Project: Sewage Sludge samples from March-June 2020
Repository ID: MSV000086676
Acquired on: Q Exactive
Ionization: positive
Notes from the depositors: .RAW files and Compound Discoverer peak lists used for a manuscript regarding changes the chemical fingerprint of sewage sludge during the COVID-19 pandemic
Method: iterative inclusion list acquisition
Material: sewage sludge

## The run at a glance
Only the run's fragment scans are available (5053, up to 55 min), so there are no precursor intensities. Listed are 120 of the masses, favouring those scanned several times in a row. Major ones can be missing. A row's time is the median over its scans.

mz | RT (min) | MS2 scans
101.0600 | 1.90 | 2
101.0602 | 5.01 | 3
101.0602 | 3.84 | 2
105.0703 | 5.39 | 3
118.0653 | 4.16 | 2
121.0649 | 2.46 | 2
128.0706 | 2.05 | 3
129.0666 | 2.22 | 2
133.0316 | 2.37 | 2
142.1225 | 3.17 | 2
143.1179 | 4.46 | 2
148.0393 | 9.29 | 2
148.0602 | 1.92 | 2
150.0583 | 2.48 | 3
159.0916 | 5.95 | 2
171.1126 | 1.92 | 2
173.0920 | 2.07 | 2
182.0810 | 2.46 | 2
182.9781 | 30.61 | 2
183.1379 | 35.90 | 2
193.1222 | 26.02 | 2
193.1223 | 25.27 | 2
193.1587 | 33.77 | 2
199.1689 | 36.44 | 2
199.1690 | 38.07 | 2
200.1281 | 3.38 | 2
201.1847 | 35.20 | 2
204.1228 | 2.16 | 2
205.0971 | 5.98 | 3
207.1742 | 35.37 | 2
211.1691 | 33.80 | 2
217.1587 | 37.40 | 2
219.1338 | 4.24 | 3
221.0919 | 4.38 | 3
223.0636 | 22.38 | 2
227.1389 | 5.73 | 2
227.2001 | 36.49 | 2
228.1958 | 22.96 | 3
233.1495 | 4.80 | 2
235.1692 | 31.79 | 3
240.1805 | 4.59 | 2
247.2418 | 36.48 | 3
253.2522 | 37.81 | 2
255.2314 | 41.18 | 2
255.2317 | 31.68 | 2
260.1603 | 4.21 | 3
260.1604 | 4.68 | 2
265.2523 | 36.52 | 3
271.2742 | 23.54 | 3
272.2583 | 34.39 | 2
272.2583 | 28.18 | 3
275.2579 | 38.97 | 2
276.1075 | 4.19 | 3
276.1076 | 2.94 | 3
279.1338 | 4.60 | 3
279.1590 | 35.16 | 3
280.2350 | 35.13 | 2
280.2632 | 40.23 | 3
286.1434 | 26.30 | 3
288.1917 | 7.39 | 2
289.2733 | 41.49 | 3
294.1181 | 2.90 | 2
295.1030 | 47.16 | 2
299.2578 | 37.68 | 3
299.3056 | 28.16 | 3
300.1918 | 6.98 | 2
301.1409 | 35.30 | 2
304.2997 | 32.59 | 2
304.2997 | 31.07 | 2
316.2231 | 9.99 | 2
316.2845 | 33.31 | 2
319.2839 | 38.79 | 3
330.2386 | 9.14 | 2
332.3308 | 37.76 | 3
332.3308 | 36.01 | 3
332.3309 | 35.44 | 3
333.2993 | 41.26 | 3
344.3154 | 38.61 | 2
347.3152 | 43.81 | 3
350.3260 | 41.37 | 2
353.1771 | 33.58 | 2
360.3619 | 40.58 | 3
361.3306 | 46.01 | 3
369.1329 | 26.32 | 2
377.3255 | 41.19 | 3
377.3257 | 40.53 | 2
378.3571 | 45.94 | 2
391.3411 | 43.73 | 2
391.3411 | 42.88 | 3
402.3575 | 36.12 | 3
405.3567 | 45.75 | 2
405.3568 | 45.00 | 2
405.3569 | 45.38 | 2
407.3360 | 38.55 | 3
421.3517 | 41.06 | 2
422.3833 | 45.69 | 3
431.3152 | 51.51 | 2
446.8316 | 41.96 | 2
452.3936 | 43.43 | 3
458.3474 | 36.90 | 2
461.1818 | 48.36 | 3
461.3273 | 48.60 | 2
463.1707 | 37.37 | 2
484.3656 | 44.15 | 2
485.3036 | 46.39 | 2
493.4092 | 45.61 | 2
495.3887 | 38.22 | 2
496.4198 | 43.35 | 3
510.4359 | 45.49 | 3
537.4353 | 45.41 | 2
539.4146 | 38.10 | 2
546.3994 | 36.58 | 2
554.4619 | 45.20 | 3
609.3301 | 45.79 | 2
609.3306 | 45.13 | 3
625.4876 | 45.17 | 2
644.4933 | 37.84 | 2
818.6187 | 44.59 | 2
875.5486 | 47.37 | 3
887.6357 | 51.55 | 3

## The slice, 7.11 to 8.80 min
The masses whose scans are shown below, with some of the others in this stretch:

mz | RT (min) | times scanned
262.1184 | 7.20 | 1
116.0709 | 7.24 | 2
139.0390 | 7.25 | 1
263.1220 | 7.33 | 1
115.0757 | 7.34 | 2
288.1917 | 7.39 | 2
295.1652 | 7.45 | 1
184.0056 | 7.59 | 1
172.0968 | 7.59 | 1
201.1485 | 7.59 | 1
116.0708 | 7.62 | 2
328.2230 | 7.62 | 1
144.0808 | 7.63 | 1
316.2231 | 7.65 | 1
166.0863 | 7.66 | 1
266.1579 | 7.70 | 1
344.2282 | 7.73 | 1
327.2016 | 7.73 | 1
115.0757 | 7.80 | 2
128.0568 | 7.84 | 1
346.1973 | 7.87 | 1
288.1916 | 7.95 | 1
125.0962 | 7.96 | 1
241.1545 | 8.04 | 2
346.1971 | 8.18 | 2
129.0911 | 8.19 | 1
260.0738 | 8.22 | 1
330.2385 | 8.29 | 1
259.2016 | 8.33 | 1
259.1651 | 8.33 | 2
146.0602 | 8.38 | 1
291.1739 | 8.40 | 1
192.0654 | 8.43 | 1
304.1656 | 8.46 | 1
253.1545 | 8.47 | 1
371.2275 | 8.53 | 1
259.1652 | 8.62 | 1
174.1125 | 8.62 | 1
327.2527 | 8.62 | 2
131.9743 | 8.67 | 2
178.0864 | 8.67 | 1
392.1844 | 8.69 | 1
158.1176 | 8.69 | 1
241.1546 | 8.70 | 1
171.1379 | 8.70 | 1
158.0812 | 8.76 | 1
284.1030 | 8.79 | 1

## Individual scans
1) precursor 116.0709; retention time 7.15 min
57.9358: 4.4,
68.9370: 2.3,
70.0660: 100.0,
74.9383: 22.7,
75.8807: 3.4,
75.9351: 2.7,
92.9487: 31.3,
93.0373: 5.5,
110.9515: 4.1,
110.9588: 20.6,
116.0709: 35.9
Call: Best structure, with high confidence: Proline, O=C(O)C1CCCN1 (C5H9NO2, [M+H]+). Likely class: Carboxylic acids and derivatives.
Chance of each structure for C5H9NO2 [M+H]+:
Proline, O=C(O)C1CCCN1 0.97
not listed 0.03

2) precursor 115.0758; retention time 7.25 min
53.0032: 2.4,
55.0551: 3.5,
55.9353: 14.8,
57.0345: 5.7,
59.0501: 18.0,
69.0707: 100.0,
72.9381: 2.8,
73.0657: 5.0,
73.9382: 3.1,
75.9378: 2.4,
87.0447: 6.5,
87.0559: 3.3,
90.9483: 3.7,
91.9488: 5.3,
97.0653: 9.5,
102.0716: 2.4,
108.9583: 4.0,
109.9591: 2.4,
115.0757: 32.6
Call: Ion C6H11O2+, likely [M+H]+ of C6H10O2; structure open. Likely class: Lactones.
Chance of each structure for C6H10O2 [M+H]+:
Caprolactone, O=C1CCCCCO1 0.35
not listed 0.65

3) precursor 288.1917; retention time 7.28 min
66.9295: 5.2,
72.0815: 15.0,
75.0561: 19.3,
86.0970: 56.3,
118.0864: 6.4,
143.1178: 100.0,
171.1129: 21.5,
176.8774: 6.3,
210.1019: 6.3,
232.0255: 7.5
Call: Ion C13H26N3O4+, likely [M+H]+ of C13H25N3O4; structure open.
Chance of each structure for C13H25N3O4 [M+H]+:
Gly-Ile-Val, CCC(C)C(NC(=O)CN)C(=O)NC(C(=O)O)C(C)C 0.23
Gly-Leu-Val, CC(C)CC(NC(=O)CN)C(=O)NC(C(=O)O)C(C)C 0.07
not listed 0.70

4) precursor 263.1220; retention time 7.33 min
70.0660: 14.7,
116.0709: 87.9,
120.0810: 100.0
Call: Ion formula probably C13H16N3O3+. The selected precursor is its M+1 isotope peak.

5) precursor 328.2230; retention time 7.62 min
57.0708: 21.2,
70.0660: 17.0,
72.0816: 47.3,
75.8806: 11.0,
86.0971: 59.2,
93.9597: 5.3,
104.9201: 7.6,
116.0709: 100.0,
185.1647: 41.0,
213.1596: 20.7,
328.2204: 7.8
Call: Fragments: 116.0709 C5H10NO2+, 86.0971 C5H12N+. Ion C16H30N3O4+, likely [M+H]+ of C16H29N3O4; structure open. Likely class: Carboxylic acids and derivatives.
Chance of each structure for C16H29N3O4 [M+H]+:
Ile-Val-Pro, CCC(C)C(N)C(=O)NC(C(=O)N1CCCC1C(=O)O)C(C)C 0.10
Val-Ile-Pro, CCC(C)C(NC(=O)C(N)C(C)C)C(=O)N1CCCC1C(=O)O 0.08
Leu-Val-Pro, CC(C)CC(N)C(=O)NC(C(=O)N1CCCC1C(=O)O)C(C)C 0.06
Val-Leu-Pro, CC(C)CC(NC(=O)C(N)C(C)C)C(=O)N1CCCC1C(=O)O 0.04
not listed 0.72

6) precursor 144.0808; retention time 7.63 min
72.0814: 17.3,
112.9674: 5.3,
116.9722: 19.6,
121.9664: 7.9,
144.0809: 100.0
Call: Ion formula probably C10H10N+.

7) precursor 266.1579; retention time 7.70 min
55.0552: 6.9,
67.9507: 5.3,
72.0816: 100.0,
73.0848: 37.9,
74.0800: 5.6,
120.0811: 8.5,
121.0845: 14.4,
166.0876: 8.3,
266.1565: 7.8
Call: Small ions: 120.0811 C8H10N+, 72.0816 C4H10N+. No formula scored well. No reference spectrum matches.

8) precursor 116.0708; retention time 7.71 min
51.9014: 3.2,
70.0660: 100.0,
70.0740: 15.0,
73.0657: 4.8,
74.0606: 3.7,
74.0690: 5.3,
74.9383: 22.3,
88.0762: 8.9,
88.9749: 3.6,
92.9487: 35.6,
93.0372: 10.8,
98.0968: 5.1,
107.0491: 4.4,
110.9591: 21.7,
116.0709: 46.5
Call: Mass differences fit CH2O2 to 70.0660. Best structure, with high confidence: Proline, O=C(O)C1CCCN1 (C5H9NO2, [M+H]+).

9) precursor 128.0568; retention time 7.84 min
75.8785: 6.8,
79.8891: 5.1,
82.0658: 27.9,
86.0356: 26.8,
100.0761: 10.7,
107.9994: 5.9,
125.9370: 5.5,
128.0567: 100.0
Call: Composition C3H6N5O+; not identified further.

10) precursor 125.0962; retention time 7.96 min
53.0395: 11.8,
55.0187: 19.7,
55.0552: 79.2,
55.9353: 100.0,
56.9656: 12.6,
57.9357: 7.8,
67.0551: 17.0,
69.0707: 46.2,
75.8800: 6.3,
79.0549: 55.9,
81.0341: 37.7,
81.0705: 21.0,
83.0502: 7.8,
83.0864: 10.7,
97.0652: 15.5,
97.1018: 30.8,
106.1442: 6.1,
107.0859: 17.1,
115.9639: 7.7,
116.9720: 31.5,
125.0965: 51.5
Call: Mass differences fit H2O to 107.0859, CO to 97.1018, C2H4 to 97.0652, C2H6O to 79.0549. Composition C8H13O+; not identified further.

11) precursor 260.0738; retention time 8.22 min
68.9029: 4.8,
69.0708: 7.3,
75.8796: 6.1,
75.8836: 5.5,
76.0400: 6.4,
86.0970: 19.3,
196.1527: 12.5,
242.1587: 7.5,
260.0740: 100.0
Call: Small ions: 76.0400 C2H6NO2+. No formula scored well. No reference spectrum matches.

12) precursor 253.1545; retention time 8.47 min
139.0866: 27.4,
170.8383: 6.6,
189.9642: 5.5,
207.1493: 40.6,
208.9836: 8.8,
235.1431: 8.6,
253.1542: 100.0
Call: Mass differences fit CH2O2 to 207.1493. Assigned product ions: 207.1493 C12H19N2O+, 139.0866 C7H11N2O+. Ion C13H21N2O3+, likely [M+H]+ of C13H20N2O3; structure open.

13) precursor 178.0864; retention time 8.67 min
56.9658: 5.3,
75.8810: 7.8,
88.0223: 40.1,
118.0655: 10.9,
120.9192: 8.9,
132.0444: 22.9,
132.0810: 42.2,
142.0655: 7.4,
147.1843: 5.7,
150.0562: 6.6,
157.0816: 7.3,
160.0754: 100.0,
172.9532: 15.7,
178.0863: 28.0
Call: Mass differences fit H2O to 160.0754, CH2O2 to 132.0810, C2H6O to 132.0444, C2H4O2 to 118.0655. Ion formula probably C10H12NO2+. This ion alone may not settle the call.

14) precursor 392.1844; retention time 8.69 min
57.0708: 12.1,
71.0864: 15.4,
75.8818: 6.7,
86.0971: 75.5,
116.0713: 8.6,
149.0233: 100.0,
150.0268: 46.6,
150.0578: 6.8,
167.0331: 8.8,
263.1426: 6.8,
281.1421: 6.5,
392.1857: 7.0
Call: Small ions: 149.0233 C8H5O3+, 116.0713 C5H10NO2+, 86.0971 C5H12N+. No formula scored well. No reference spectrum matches.

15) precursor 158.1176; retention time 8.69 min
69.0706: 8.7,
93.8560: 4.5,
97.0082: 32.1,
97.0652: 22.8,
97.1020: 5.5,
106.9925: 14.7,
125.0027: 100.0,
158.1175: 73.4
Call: Composition C8H16NO2+; not identified further. This ion alone may not settle the call. Much of the strong signal is not assigned to this ion.

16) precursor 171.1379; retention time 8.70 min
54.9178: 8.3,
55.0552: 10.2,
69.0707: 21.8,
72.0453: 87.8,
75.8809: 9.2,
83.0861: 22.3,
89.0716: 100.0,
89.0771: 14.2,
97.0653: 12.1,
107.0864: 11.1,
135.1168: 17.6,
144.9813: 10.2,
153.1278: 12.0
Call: Mass differences fit H2O to 153.1278, 2 H2O to 135.1168. Ion C10H19O2+, likely [M+H]+ of C10H18O2; structure open.

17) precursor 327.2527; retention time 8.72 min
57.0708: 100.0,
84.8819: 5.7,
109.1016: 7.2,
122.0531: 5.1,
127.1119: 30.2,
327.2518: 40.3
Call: Assigned product ions: 127.1119 C8H15O+, 109.1016 C8H13+, 57.0708 C4H9+. Ion formula probably C19H35O4+.

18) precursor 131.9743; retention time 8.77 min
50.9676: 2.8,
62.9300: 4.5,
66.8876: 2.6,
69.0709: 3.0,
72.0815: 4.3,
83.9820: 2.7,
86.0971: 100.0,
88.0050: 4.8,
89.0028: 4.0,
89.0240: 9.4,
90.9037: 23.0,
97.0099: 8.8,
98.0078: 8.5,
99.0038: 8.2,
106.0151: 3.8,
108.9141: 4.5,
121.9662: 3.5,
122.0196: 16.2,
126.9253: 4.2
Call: No formula scored well. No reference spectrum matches.

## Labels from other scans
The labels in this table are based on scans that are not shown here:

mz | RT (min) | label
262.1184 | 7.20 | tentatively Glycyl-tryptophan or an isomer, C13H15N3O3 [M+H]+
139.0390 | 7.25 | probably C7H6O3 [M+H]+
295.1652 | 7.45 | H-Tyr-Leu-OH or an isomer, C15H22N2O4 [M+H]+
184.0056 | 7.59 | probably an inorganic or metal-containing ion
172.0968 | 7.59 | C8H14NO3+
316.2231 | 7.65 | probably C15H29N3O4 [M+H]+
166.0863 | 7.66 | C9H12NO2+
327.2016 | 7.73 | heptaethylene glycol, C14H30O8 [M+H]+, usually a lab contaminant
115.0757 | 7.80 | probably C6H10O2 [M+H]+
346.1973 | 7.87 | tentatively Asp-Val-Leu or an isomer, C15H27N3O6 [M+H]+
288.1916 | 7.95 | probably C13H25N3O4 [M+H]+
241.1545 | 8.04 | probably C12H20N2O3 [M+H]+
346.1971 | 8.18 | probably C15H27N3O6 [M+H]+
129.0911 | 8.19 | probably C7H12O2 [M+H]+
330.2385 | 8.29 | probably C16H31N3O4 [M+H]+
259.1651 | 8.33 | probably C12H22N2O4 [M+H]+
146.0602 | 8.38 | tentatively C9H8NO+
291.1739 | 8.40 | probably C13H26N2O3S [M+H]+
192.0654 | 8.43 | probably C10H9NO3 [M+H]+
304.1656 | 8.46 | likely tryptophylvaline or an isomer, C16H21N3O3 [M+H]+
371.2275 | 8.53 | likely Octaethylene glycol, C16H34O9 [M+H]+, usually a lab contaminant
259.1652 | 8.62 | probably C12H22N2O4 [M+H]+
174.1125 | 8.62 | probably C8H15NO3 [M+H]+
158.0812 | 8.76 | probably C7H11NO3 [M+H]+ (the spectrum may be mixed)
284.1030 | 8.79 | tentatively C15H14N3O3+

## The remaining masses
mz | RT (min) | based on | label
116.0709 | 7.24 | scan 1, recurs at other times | Proline, C5H9NO2 [M+H]+ (perhaps background, or a peak's tail)
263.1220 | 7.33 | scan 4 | perhaps an isotope peak of C13H16N3O3+
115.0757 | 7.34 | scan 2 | probably C6H10O2 [M+H]+
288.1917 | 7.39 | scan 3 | probably C13H25N3O4 [M+H]+
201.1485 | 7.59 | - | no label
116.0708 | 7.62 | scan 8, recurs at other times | likely Proline, C5H9NO2 [M+H]+ (perhaps background, or a peak's tail)
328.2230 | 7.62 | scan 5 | probably C16H29N3O4 [M+H]+
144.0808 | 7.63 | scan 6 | tentatively C10H10N+
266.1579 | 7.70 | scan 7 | no label
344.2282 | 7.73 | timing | probably [M+NH4]+ of the molecule that gives 327.2016 (heptaethylene glycol), usually a lab contaminant
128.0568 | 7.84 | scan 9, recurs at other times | probably C3H6N5O+ (perhaps background, or a peak's tail)
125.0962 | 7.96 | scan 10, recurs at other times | C8H13O+ (perhaps background, or a peak's tail)
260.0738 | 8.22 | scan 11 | no label
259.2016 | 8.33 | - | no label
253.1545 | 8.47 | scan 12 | probably C13H20N2O3 [M+H]+
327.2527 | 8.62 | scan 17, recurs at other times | tentatively C19H35O4+ (perhaps background, or a peak's tail)
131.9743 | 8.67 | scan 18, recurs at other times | no label (perhaps background, or a peak's tail)
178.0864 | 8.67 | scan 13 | tentatively C10H12NO2+
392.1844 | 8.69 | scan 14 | no label
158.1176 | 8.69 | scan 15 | probably C8H16NO2+ (the spectrum may be mixed)
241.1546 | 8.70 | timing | probably [M+H-H2O]+ of the molecule that gives 259.1652 (C12H22N2O4)
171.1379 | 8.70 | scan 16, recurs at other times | probably C10H18O2 [M+H]+ (perhaps background, or a peak's tail)

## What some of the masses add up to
- At 7.73 min, 2 masses probably come from one molecule, heptaethylene glycol (C14H30O8), usually a lab contaminant: 327.2016 [M+H]+ and 344.2282 [M+NH4]+.
- At 8.62 min, 2 masses probably come from one molecule, C12H22N2O4: 259.1652 [M+H]+ and 241.1546 [M+H-H2O]+.